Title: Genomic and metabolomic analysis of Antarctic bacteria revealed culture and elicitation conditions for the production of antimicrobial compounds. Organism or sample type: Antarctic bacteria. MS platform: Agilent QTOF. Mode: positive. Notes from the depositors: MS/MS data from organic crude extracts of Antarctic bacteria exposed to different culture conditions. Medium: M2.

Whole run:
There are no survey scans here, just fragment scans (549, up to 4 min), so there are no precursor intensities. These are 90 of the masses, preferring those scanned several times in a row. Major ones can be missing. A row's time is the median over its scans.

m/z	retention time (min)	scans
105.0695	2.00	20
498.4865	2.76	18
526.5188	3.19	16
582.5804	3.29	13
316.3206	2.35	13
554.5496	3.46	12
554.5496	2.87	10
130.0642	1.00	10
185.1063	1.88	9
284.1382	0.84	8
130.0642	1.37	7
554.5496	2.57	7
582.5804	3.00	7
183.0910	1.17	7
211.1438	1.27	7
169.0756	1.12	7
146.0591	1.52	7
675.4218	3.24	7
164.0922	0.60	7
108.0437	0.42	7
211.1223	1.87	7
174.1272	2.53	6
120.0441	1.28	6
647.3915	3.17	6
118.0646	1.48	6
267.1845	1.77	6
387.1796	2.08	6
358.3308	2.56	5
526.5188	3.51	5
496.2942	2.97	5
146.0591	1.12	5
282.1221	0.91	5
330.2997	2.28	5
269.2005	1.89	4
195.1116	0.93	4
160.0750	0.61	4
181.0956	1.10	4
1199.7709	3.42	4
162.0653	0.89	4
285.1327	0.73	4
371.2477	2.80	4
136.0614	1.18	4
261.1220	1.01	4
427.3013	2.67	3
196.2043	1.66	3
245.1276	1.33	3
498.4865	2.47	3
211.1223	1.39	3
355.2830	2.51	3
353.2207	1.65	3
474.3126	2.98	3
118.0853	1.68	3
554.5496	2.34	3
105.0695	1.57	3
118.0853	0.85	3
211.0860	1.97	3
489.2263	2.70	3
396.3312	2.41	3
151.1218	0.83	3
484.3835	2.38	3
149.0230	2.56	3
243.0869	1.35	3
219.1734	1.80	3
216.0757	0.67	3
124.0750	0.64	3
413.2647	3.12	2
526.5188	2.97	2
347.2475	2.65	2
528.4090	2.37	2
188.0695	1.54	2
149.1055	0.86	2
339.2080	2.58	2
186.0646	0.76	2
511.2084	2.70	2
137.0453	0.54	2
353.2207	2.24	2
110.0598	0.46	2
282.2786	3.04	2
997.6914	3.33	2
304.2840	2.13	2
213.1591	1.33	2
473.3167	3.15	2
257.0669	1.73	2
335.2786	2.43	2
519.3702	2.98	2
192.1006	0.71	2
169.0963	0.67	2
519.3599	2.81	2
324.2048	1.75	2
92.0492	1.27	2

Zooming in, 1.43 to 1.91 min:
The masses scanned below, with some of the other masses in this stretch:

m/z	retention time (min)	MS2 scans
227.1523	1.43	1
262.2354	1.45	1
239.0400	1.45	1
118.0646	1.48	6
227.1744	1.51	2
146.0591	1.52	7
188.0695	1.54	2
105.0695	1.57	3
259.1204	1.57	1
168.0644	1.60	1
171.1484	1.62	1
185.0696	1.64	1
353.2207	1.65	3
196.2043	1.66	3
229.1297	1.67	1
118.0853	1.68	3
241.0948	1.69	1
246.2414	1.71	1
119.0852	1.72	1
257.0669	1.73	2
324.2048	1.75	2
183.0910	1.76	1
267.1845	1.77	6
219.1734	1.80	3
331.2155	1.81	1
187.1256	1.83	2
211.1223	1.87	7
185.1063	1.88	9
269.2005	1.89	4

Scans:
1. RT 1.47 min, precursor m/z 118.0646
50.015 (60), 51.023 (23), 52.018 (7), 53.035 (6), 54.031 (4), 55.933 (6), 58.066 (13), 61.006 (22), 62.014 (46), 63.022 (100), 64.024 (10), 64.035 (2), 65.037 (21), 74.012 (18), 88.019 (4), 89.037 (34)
The ion is C8H8N+.
Assigned peaks: 51.023: C4H3+ | 63.022: C5H3+ | 65.037: C5H5+ | 89.037: C7H5+

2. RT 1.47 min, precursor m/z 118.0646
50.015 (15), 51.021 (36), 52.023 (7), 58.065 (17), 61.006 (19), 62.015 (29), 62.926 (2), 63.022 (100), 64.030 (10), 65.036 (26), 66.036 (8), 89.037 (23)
The ion is C8H8N+. Likely class: Indoles and derivatives.
Assigned peaks: 63.022: C5H3+ | 89.037: C7H5+

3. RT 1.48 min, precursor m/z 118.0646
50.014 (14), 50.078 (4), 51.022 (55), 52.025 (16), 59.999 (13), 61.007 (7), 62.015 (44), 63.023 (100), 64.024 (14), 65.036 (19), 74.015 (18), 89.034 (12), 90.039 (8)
The ion is C8H8N+.
Assigned peaks: 51.022: C4H3+ | 63.023: C5H3+

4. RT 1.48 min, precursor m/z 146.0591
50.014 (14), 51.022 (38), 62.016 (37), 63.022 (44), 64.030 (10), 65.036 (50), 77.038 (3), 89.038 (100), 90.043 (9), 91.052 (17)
The ion is C9H8NO+.
Assigned peaks: 51.022: C4H3+ | 63.022: C5H3+ | 89.038: C7H5+ | 91.052: C7H7+

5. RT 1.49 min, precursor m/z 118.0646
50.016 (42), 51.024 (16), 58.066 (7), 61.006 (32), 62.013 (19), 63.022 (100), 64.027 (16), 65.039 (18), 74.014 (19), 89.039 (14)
The ion is C8H8N+.
Assigned peaks: 51.024: C4H3+ | 63.022: C5H3+ | 65.039: C5H5+ | 89.039: C7H5+

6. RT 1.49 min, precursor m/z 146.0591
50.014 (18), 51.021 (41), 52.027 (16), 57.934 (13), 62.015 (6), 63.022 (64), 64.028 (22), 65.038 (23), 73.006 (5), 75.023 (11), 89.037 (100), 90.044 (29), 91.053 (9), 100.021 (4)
The ion is C9H8NO+.
Assigned peaks: 51.021: C4H3+ | 63.022: C5H3+ | 65.038: C5H5+ | 89.037: C7H5+ | 91.053: C7H7+

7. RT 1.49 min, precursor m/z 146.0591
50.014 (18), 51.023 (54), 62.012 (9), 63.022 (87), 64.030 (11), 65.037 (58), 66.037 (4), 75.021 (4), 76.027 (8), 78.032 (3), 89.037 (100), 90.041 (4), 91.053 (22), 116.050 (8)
The ion is C9H8NO+. Likely class: Indoles and derivatives.
Assigned peaks: 51.023: C4H3+ | 63.022: C5H3+ | 89.037: C7H5+ | 91.053: C7H7+ | 116.050: C8H6N+

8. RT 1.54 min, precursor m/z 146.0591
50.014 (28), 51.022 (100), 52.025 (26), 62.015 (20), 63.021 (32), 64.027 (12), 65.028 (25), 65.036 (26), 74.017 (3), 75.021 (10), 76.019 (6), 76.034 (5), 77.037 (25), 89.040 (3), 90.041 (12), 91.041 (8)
The ion is C9H8NO+.
Assigned peaks: 51.022: C4H3+ | 63.021: C5H3+ | 77.037: C6H5+

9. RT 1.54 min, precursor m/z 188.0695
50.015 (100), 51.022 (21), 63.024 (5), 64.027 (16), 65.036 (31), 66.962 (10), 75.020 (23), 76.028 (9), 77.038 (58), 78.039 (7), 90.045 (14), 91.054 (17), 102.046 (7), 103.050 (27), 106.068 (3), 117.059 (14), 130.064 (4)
The ion is C11H10NO2+.
Assigned peaks: 51.022: C4H3+ | 63.024: C5H3+ | 77.038: C6H5+ | 91.054: C7H7+ | 130.064: C9H8N+

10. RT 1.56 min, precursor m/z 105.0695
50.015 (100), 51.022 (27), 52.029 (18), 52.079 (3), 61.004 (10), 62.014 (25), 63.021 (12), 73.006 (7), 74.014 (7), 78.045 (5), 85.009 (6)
The ion is C8H9+.
Assigned peaks: 51.022: C4H3+

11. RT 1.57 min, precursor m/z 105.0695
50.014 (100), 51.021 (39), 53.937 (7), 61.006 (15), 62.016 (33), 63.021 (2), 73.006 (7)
The ion is C8H9+.

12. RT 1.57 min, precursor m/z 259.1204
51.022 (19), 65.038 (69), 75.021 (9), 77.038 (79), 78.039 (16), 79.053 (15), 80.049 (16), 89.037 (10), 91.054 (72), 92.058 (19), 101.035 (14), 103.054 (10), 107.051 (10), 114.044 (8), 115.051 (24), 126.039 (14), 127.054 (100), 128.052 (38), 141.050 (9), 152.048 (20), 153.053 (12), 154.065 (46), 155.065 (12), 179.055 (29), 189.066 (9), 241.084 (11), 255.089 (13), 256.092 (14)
Likely formula C18H14N2 ([M+H]+, ion C18H15N2+).
Chance of each structure for C18H14N2 [M+H]+: 1-benzyl-9H-pyrido[3,4-b]indole, c1ccc(Cc2nccc3c2[nH]c2ccccc23)cc1 (9%) | Marinoquinoline C, c1ccc(Cc2nc3ccccc3c3cc[nH]c23)cc1 (4%) | other (87%)
Assigned peaks: 51.022: C4H3+ | 65.038: C5H5+ | 77.038: C6H5+ | 79.053: C6H7+ | 80.049: C5H6N+ | 89.037: C7H5+ | 91.054: C7H7+ | 103.054: C8H7+ | 127.054: C10H7+ | 152.048: C11H6N+ | 154.065: C11H8N+

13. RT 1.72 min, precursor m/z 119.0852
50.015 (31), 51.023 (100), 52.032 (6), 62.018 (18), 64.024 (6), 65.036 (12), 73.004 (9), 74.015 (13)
The ion is C9H11+.
Assigned peaks: 51.023: C4H3+

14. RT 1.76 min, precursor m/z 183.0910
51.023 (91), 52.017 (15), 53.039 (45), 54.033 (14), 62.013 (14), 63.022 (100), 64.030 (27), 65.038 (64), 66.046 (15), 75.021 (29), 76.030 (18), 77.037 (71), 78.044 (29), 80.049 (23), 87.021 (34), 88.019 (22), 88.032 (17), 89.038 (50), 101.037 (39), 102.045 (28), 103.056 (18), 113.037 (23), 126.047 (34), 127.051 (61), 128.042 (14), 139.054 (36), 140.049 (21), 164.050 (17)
Likely formula C12H10N2 ([M+H]+, ion C12H11N2+).
Chance of each structure for C12H10N2 [M+H]+: 5,10-dihydrophenazine, c1ccc2c(c1)Nc1ccccc1N2 (7%) | 9H-carbazol-3-amine, Nc1ccc2[nH]c3ccccc3c2c1 (5%) | other (88%)
Assigned peaks: 51.023: C4H3+ | 52.017: C3H2N+ | 53.039: C4H5+ | 54.033: C3H4N+ | 63.022: C5H3+ | 65.038: C5H5+ | 80.049: C5H6N+ | 89.038: C7H5+ | 101.037: C8H5+ | 113.037: C9H5+ | 139.054: C11H7+ | 140.049: C10H6N+

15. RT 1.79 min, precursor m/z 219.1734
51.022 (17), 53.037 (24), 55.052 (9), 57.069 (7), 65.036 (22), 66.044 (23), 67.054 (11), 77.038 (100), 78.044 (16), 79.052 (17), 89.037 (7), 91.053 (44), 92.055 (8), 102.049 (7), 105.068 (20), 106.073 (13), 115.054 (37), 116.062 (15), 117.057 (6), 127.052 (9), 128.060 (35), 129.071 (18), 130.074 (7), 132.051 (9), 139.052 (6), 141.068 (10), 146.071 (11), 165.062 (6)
The ion is C15H23O+.
Assigned peaks: 51.022: C4H3+ | 53.037: C4H5+ | 57.069: C4H9+ | 67.054: C5H7+ | 77.038: C6H5+ | 79.052: C6H7+ | 89.037: C7H5+ | 91.053: C7H7+ | 105.068: C8H9+ | 115.054: C9H7+

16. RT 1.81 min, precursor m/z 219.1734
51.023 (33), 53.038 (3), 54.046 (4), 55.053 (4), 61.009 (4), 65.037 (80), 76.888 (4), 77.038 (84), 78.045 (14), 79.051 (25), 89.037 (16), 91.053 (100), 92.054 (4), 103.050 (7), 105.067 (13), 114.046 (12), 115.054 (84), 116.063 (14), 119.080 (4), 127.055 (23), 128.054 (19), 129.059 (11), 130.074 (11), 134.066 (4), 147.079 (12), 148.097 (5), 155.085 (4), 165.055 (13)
The ion is C15H23O+.
Assigned peaks: 51.023: C4H3+ | 55.053: C4H7+ | 65.037: C5H5+ | 77.038: C6H5+ | 89.037: C7H5+ | 91.053: C7H7+ | 115.054: C9H7+ | 147.079: C10H11O+

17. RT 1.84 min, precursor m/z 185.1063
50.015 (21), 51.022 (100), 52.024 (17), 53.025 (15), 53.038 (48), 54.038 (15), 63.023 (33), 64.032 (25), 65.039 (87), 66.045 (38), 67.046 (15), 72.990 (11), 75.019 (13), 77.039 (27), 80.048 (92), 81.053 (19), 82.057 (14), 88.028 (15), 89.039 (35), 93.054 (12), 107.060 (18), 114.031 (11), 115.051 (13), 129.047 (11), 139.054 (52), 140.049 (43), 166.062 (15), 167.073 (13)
Likely formula C12H12N2 ([M+H]+, ion C12H13N2+).
Chance of each structure for C12H12N2 [M+H]+: N-Phenyl-1,4-benzenediamine, Nc1ccc(Nc2ccccc2)cc1 (14%) | 2-N-phenylbenzene-1,2-diamine, Nc1ccccc1Nc1ccccc1 (7%) | other (79%)
Assigned peaks: 51.022: C4H3+ | 53.038: C4H5+ | 63.023: C5H3+ | 65.039: C5H5+ | 77.039: C6H5+ | 80.048: C5H6N+ | 89.039: C7H5+ | 107.060: C6H7N2+ | 139.054: C11H7+ | 140.049: C10H6N+

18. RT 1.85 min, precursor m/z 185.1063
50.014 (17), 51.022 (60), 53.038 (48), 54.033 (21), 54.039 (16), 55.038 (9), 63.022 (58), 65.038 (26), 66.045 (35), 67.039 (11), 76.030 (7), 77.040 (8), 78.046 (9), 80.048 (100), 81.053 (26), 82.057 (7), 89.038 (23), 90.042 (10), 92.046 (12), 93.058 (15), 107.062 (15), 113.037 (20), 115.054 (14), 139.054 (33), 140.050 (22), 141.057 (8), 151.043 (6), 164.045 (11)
Likely formula C12H12N2 ([M+H]+, ion C12H13N2+).
Assigned peaks: 51.022: C4H3+ | 53.038: C4H5+ | 54.033: C3H4N+ | 63.022: C5H3+ | 65.038: C5H5+ | 80.048: C5H6N+ | 89.038: C7H5+ | 107.062: C6H7N2+ | 113.037: C9H5+ | 115.054: C9H7+ | 139.054: C11H7+ | 140.050: C10H6N+

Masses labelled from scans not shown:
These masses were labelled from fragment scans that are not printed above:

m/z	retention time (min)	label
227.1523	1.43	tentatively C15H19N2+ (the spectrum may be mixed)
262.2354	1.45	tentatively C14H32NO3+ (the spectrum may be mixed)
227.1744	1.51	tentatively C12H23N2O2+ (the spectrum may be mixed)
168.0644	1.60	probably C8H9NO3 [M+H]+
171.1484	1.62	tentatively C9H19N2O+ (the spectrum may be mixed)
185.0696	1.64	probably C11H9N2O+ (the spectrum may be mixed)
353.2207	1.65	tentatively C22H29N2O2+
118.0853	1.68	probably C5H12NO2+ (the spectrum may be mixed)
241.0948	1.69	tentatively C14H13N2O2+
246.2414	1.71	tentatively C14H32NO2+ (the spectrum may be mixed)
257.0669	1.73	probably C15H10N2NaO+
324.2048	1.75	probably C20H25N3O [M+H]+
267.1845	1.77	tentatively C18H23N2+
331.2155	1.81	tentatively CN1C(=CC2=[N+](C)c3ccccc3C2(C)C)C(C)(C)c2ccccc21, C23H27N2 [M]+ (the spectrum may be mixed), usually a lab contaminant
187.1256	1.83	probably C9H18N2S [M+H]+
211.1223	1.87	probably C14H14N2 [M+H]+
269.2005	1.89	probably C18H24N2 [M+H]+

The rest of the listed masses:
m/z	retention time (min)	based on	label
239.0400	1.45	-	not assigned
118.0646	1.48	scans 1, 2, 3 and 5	C8H8N+
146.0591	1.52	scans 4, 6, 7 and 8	C9H8NO+
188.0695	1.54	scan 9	C11H10NO2+
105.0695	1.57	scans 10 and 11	C8H9+
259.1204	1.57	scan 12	probably C18H14N2 [M+H]+
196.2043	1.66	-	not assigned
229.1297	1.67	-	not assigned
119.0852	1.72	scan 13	C9H11+
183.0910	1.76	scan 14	probably C12H10N2 [M+H]+
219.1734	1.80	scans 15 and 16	C15H23O+
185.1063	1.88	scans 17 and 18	probably C12H12N2 [M+H]+